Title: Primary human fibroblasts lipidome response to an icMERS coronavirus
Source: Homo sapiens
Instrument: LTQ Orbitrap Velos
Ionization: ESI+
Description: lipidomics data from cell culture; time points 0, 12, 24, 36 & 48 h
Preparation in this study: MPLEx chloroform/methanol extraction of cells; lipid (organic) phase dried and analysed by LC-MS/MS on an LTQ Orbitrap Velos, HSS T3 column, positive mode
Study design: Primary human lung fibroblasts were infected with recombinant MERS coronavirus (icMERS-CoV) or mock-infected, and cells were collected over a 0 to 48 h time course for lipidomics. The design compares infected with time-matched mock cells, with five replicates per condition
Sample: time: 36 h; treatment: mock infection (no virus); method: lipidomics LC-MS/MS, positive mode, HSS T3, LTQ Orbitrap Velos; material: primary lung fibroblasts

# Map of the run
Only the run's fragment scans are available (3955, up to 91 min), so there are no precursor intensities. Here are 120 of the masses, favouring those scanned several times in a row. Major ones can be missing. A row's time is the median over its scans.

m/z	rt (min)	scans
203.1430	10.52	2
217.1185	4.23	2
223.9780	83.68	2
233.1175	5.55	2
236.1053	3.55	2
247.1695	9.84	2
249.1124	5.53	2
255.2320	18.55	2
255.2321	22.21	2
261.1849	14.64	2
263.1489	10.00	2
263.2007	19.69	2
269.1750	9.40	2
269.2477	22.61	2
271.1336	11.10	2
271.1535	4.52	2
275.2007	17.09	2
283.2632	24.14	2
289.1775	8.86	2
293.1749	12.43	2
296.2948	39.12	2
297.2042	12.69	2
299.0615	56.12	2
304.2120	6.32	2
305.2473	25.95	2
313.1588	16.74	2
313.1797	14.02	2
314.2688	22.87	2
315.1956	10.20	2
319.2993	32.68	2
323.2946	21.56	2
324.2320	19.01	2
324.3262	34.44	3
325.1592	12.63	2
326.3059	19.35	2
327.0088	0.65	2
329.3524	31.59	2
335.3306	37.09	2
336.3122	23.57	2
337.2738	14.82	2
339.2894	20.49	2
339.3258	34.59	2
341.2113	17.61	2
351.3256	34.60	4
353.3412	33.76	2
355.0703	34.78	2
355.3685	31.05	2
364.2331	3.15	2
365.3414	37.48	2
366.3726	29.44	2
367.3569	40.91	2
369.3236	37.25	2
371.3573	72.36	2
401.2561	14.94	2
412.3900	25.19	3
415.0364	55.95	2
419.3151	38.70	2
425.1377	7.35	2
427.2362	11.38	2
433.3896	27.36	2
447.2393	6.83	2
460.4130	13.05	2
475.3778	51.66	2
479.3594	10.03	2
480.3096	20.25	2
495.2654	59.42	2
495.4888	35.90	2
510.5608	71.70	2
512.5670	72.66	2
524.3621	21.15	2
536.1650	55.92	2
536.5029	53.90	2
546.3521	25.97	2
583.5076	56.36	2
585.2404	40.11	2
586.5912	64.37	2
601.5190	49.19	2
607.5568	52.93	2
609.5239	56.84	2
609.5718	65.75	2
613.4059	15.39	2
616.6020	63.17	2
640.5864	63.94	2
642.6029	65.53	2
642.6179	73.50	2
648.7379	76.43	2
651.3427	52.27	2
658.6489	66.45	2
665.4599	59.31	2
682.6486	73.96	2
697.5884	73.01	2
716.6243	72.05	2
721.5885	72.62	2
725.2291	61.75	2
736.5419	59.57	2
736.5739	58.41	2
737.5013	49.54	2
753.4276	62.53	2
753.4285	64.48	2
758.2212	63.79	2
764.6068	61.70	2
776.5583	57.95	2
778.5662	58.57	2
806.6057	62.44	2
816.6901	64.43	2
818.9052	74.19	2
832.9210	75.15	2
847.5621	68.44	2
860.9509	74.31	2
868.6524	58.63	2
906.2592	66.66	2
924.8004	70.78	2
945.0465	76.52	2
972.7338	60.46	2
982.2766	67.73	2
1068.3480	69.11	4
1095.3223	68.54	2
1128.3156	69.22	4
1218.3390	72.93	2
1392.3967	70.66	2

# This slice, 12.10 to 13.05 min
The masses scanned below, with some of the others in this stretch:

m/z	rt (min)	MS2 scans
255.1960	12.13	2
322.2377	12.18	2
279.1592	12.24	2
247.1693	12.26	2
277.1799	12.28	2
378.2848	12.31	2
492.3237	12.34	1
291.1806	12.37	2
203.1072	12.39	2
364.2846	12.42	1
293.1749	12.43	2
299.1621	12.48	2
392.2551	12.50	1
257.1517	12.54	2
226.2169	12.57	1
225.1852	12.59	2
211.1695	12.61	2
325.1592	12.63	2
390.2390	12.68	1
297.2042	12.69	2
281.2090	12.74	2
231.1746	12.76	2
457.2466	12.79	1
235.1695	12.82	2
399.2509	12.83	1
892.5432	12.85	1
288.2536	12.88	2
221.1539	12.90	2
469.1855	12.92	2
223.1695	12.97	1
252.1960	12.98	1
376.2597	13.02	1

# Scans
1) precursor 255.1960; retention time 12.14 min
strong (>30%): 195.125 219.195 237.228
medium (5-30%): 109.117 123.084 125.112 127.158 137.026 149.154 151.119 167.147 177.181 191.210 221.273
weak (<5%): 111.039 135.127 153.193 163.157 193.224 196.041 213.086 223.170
The ion is C15H27O3+. This scan alone may not settle the call. Some main peaks are unassigned, so the spectrum may be mixed.

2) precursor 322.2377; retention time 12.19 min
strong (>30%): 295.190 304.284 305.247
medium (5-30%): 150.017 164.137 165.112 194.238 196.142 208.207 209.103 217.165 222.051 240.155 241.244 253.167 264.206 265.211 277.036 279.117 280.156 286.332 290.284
Tentative composition C19H32NO3+. Some main peaks are unassigned, so the spectrum may be mixed.

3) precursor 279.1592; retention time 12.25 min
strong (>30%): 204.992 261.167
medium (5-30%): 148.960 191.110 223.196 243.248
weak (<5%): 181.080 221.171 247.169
The ion is C16H23O4+. This scan alone may not settle the call. Some main peaks are unassigned, so the spectrum may be mixed.

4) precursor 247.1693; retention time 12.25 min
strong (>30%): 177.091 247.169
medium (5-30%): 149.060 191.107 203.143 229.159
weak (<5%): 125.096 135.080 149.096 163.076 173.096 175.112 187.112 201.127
The ion is C16H23O2+.
Fragment ions: 125.096 = C8H13O+ | 149.060 = C9H9O2+ loss of C7H14 | 149.096 = C10H13O+ loss of C6H10O | 173.096 = C12H13O+ loss of C4H10O | 175.112 = C12H15O+ loss of C4H8O | 177.091 = C11H13O2+ loss of C5H10 | 191.107 = C12H15O2+ loss of C4H8 | 201.127 = C14H17O+ loss of C2H6O | 203.143 = C14H19O+ loss of C2H4O | 229.159 = C16H21O+ loss of H2O | 247.169 = C16H23O2+ (precursor)

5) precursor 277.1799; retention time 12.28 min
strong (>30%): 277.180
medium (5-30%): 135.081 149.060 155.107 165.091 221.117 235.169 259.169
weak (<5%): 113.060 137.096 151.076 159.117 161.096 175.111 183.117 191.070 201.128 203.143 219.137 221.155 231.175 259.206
The ion is C17H25O3+.
Fragment ions: 113.060 = C6H9O2+ | 135.081 = C9H11O+ | 137.096 = C9H13O+ | 149.060 = C9H9O2+ | 151.076 = C9H11O2+ | 155.107 = C9H15O2+ | 159.117 = C12H15+ | 161.096 = C11H13O+ | 165.091 = C10H13O2+ | 175.111 = C12H15O+ | 183.117 = C14H15+ | 191.070 = C11H11O3+ loss of C6H14 | 201.128 = C14H17O+ loss of C3H8O2 | 203.143 = C14H19O+ loss of C3H6O2 | 219.137 = C14H19O2+ loss of C3H6O | 221.117 = C13H17O3+ loss of C4H8 | 221.155 = C14H21O2+ loss of C3H4O | 231.175 = C16H23O+ loss of CH2O2 | 235.169 = C15H23O2+ loss of C2H2O | 259.169 = C17H23O2+ loss of H2O | 277.180 = C17H25O3+ (precursor)

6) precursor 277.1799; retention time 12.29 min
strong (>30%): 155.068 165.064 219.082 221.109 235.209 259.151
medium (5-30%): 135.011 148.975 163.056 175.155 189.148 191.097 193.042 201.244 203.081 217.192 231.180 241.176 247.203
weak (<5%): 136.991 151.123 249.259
The ion is C17H25O3+. This scan alone may not settle the call. Some main peaks are unassigned, so the spectrum may be mixed.

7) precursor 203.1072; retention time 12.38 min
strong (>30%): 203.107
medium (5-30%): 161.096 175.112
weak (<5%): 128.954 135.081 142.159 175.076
Tentative composition C13H15O2+.
Fragment ions: 161.096 = C11H13O+ loss of C2H2O | 175.076 = C11H11O2+ loss of C2H4 | 175.112 = C12H15O+ loss of CO | 203.107 = C13H15O2+ (precursor)

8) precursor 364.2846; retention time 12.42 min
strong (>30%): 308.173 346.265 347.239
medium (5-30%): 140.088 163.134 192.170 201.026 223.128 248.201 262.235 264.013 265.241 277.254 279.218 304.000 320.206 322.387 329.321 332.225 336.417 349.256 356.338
Tentative composition C22H38NO3+. Some main peaks are unassigned, so the spectrum may be mixed.

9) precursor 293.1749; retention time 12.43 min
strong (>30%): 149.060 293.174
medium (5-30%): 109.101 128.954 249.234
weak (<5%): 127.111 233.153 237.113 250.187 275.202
The ion is C17H25O4+.
Fragment ions: 109.101 = C8H13+ | 149.060 = C9H9O2+ | 233.153 = C15H21O2+ loss of C2H4O2 | 293.174 = C17H25O4+ (precursor)

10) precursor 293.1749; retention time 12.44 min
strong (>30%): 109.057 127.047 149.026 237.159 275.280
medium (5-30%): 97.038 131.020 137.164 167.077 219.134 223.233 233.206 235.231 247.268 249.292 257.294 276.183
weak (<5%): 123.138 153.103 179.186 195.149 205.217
The ion is C17H25O4+. This scan alone may not settle the call. Some main peaks are unassigned, so the spectrum may be mixed.

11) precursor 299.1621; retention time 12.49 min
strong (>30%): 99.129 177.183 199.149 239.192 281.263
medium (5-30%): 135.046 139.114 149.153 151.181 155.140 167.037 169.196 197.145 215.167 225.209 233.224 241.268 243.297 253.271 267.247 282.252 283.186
The ion is C17H24NaO3+. This ion alone may not settle the call. Some main peaks are unassigned, so the spectrum may be mixed.

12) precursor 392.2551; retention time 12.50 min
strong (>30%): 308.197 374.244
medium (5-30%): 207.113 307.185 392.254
C21H34N3O4+; most likely C21H33N3O4 as [M+H]+. No structure assigned. Class: Benzene and substituted derivatives.
Chance of each structure for C21H33N3O4 [M+H]+: CC(C)(C)C(=O)Nc1cc(NC(=O)C(C)(C)C)c(O)c(NC(=O)C(C)(C)C)c1 (in silico) (0.04) | CC(C)CC(=O)Nc1cc(NC(=O)CC(C)C)c(O)c(NC(=O)CC(C)C)c1 (in silico) (0.04) | CCCCC(=O)Nc1cc(NC(=O)CCCC)c(O)c(NC(=O)CCCC)c1 (in silico) (0.03) | none of these (0.89)
Fragment ions: 207.113 = C11H15N2O2+ | 308.197 = C16H26N3O3+ loss of C5H8O | 374.244 = C21H32N3O3+ loss of H2O | 392.254 = C21H34N3O4+ (precursor)

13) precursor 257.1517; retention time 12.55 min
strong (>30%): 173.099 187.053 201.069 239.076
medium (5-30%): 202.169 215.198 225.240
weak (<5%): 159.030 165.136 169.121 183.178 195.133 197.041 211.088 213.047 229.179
Tentative composition C15H22NaO2+. This ion alone may not settle the call. Some main peaks are unassigned, so the spectrum may be mixed.

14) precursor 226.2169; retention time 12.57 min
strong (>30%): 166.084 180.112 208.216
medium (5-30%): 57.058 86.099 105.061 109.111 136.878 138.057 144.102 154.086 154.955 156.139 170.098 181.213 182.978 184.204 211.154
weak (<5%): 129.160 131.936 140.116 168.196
Unknown.

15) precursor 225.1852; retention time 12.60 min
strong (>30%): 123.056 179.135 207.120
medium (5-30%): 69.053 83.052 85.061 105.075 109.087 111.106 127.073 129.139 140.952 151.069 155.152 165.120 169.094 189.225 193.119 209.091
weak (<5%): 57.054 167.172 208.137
The ion is C14H25O2+. This scan alone may not settle the call. Some main peaks are unassigned, so the spectrum may be mixed.

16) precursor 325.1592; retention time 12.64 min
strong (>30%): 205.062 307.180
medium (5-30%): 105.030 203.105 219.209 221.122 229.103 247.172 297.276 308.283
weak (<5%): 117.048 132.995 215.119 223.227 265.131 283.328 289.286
The ion is C24H21O+. This scan alone may not settle the call. Some main peaks are unassigned, so the spectrum may be mixed.

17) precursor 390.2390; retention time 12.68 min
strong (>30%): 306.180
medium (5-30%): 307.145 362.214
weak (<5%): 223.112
C21H32N3O4+; most likely C21H31N3O4 as [M+H]+. No structure assigned. This scan alone may not settle the call.
Fragment ions: 306.180 = C16H24N3O3+ loss of C5H8O

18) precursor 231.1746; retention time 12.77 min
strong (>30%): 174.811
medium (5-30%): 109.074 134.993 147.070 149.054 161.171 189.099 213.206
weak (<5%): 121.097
The ion is C16H23O+. This scan alone may not settle the call. Some main peaks are unassigned, so the spectrum may be mixed.

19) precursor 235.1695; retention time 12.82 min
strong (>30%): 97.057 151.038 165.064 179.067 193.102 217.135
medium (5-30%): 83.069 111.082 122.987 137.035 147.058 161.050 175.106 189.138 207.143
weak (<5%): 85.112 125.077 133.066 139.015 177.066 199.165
Tentative composition C15H23O2+. This scan alone may not settle the call. Some main peaks are unassigned, so the spectrum may be mixed.

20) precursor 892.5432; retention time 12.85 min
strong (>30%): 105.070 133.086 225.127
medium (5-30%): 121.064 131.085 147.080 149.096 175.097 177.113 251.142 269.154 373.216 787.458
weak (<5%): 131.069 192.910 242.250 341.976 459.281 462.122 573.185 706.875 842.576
Tentative composition C48H78NO14+.
Chance of each structure for C48H74O14 [M+NH4]+: CC(c1ccccc1)c1ccc(OCCOCCOCCOCCOCCOCCOCCOCCOCCOCCOCCOCCOCCO)c(C(C)c2ccccc2)c1 (0.23) | none of these (0.77)
Fragment ions: 105.070 = C8H9+ | 121.064 = C8H9O+ | 131.085 = C10H11+ | 147.080 = C10H11O+ | 149.096 = C10H13O+ | 225.127 = C16H17O+ | 269.154 = C18H21O2+ | 373.216 = C26H29O2+ | 459.281 = C20H43O11+

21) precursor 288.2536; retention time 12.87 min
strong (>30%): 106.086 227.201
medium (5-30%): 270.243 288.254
Tentatively Lauryl diethanolamide, CCCCCCCCCCCC(=O)N(CCO)CCO or a related isomer (C16H33NO3, [M+H]+). Class: Fatty Acyls.
Fragment ions: 106.086 = C4H12NO2+ | 227.201 = C14H27O2+ loss of C2H7NO | 270.243 = C16H32NO2+ loss of H2O | 288.254 = C16H34NO3+ (precursor)

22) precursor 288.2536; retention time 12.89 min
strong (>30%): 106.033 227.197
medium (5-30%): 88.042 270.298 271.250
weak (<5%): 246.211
Tentative composition C16H34NO3+. Some main peaks are unassigned, so the spectrum may be mixed.

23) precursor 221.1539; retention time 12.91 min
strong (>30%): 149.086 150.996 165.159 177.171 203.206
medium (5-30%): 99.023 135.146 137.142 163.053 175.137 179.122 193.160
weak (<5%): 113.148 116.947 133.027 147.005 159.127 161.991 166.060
The ion is C14H21O2+. This scan alone may not settle the call. Some main peaks are unassigned, so the spectrum may be mixed.

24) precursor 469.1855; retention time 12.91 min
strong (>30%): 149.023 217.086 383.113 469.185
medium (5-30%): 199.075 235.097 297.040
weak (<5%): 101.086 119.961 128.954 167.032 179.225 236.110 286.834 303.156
Tentative composition C26H29O8+.
Fragment ions: 149.023 = C8H5O3+ | 199.075 = C13H11O2+ | 217.086 = C13H13O3+ | 235.097 = C13H15O4+ | 297.040 = C16H9O6+ | 383.113 = C21H19O7+ loss of C5H10O | 469.185 = C26H29O8+ (precursor)

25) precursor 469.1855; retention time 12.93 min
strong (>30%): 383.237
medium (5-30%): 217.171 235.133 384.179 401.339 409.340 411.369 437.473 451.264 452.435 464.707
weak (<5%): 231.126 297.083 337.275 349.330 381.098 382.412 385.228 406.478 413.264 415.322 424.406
Tentative composition C26H29O8+. This scan alone may not settle the call. Some main peaks are unassigned, so the spectrum may be mixed.

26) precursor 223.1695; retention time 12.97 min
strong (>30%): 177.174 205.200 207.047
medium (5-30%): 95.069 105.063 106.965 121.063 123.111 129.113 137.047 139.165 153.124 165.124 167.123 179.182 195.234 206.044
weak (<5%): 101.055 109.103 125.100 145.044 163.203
Tentative composition C14H23O2+. This scan alone may not settle the call. Some main peaks are unassigned, so the spectrum may be mixed.

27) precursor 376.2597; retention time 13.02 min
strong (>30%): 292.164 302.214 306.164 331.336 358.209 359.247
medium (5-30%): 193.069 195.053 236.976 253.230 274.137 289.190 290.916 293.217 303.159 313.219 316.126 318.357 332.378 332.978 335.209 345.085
The ion is C21H34N3O3+. This scan alone may not settle the call.

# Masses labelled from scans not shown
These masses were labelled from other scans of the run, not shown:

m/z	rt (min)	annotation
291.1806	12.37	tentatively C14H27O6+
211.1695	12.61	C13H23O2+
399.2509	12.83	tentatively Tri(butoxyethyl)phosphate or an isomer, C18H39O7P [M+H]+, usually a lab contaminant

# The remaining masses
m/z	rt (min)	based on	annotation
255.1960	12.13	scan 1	probably C15H27O3+ (the spectrum may be mixed)
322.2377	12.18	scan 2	tentatively C19H32NO3+ (the spectrum may be mixed)
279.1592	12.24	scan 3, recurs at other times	probably C16H23O4+ (the spectrum may be mixed) (perhaps background, or a peak's tail)
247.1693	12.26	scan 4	C16H23O2+
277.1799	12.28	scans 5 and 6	C17H25O3+
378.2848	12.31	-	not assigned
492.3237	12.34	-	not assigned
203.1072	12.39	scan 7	tentatively C13H15O2+
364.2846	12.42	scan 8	tentatively C22H38NO3+ (the spectrum may be mixed)
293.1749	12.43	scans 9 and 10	C17H25O4+
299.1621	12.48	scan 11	probably C17H24NaO3+ (the spectrum may be mixed)
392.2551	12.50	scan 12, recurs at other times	probably C21H33N3O4 [M+H]+ (perhaps background, or a peak's tail)
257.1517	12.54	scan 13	tentatively C15H22NaO2+ (the spectrum may be mixed)
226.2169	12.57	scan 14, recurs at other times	not assigned (perhaps background, or a peak's tail)
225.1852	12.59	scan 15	probably C14H25O2+ (the spectrum may be mixed)
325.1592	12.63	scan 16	probably C24H21O+ (the spectrum may be mixed)
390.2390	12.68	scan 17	probably C21H31N3O4 [M+H]+
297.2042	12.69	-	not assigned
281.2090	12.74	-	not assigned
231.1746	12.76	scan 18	probably C16H23O+ (the spectrum may be mixed)
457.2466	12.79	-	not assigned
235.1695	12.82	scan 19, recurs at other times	tentatively C15H23O2+ (the spectrum may be mixed) (perhaps background, or a peak's tail)
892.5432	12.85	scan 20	tentatively C48H78NO14+
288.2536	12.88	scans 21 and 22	tentatively Lauryl diethanolamide or an isomer, C16H33NO3 [M+H]+, usually a lab contaminant
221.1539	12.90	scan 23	probably C14H21O2+ (the spectrum may be mixed)
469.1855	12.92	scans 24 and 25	tentatively C26H29O8+
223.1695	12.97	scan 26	tentatively C14H23O2+ (the spectrum may be mixed)
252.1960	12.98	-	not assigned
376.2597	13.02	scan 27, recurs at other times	probably C21H34N3O3+ (perhaps background, or a peak's tail)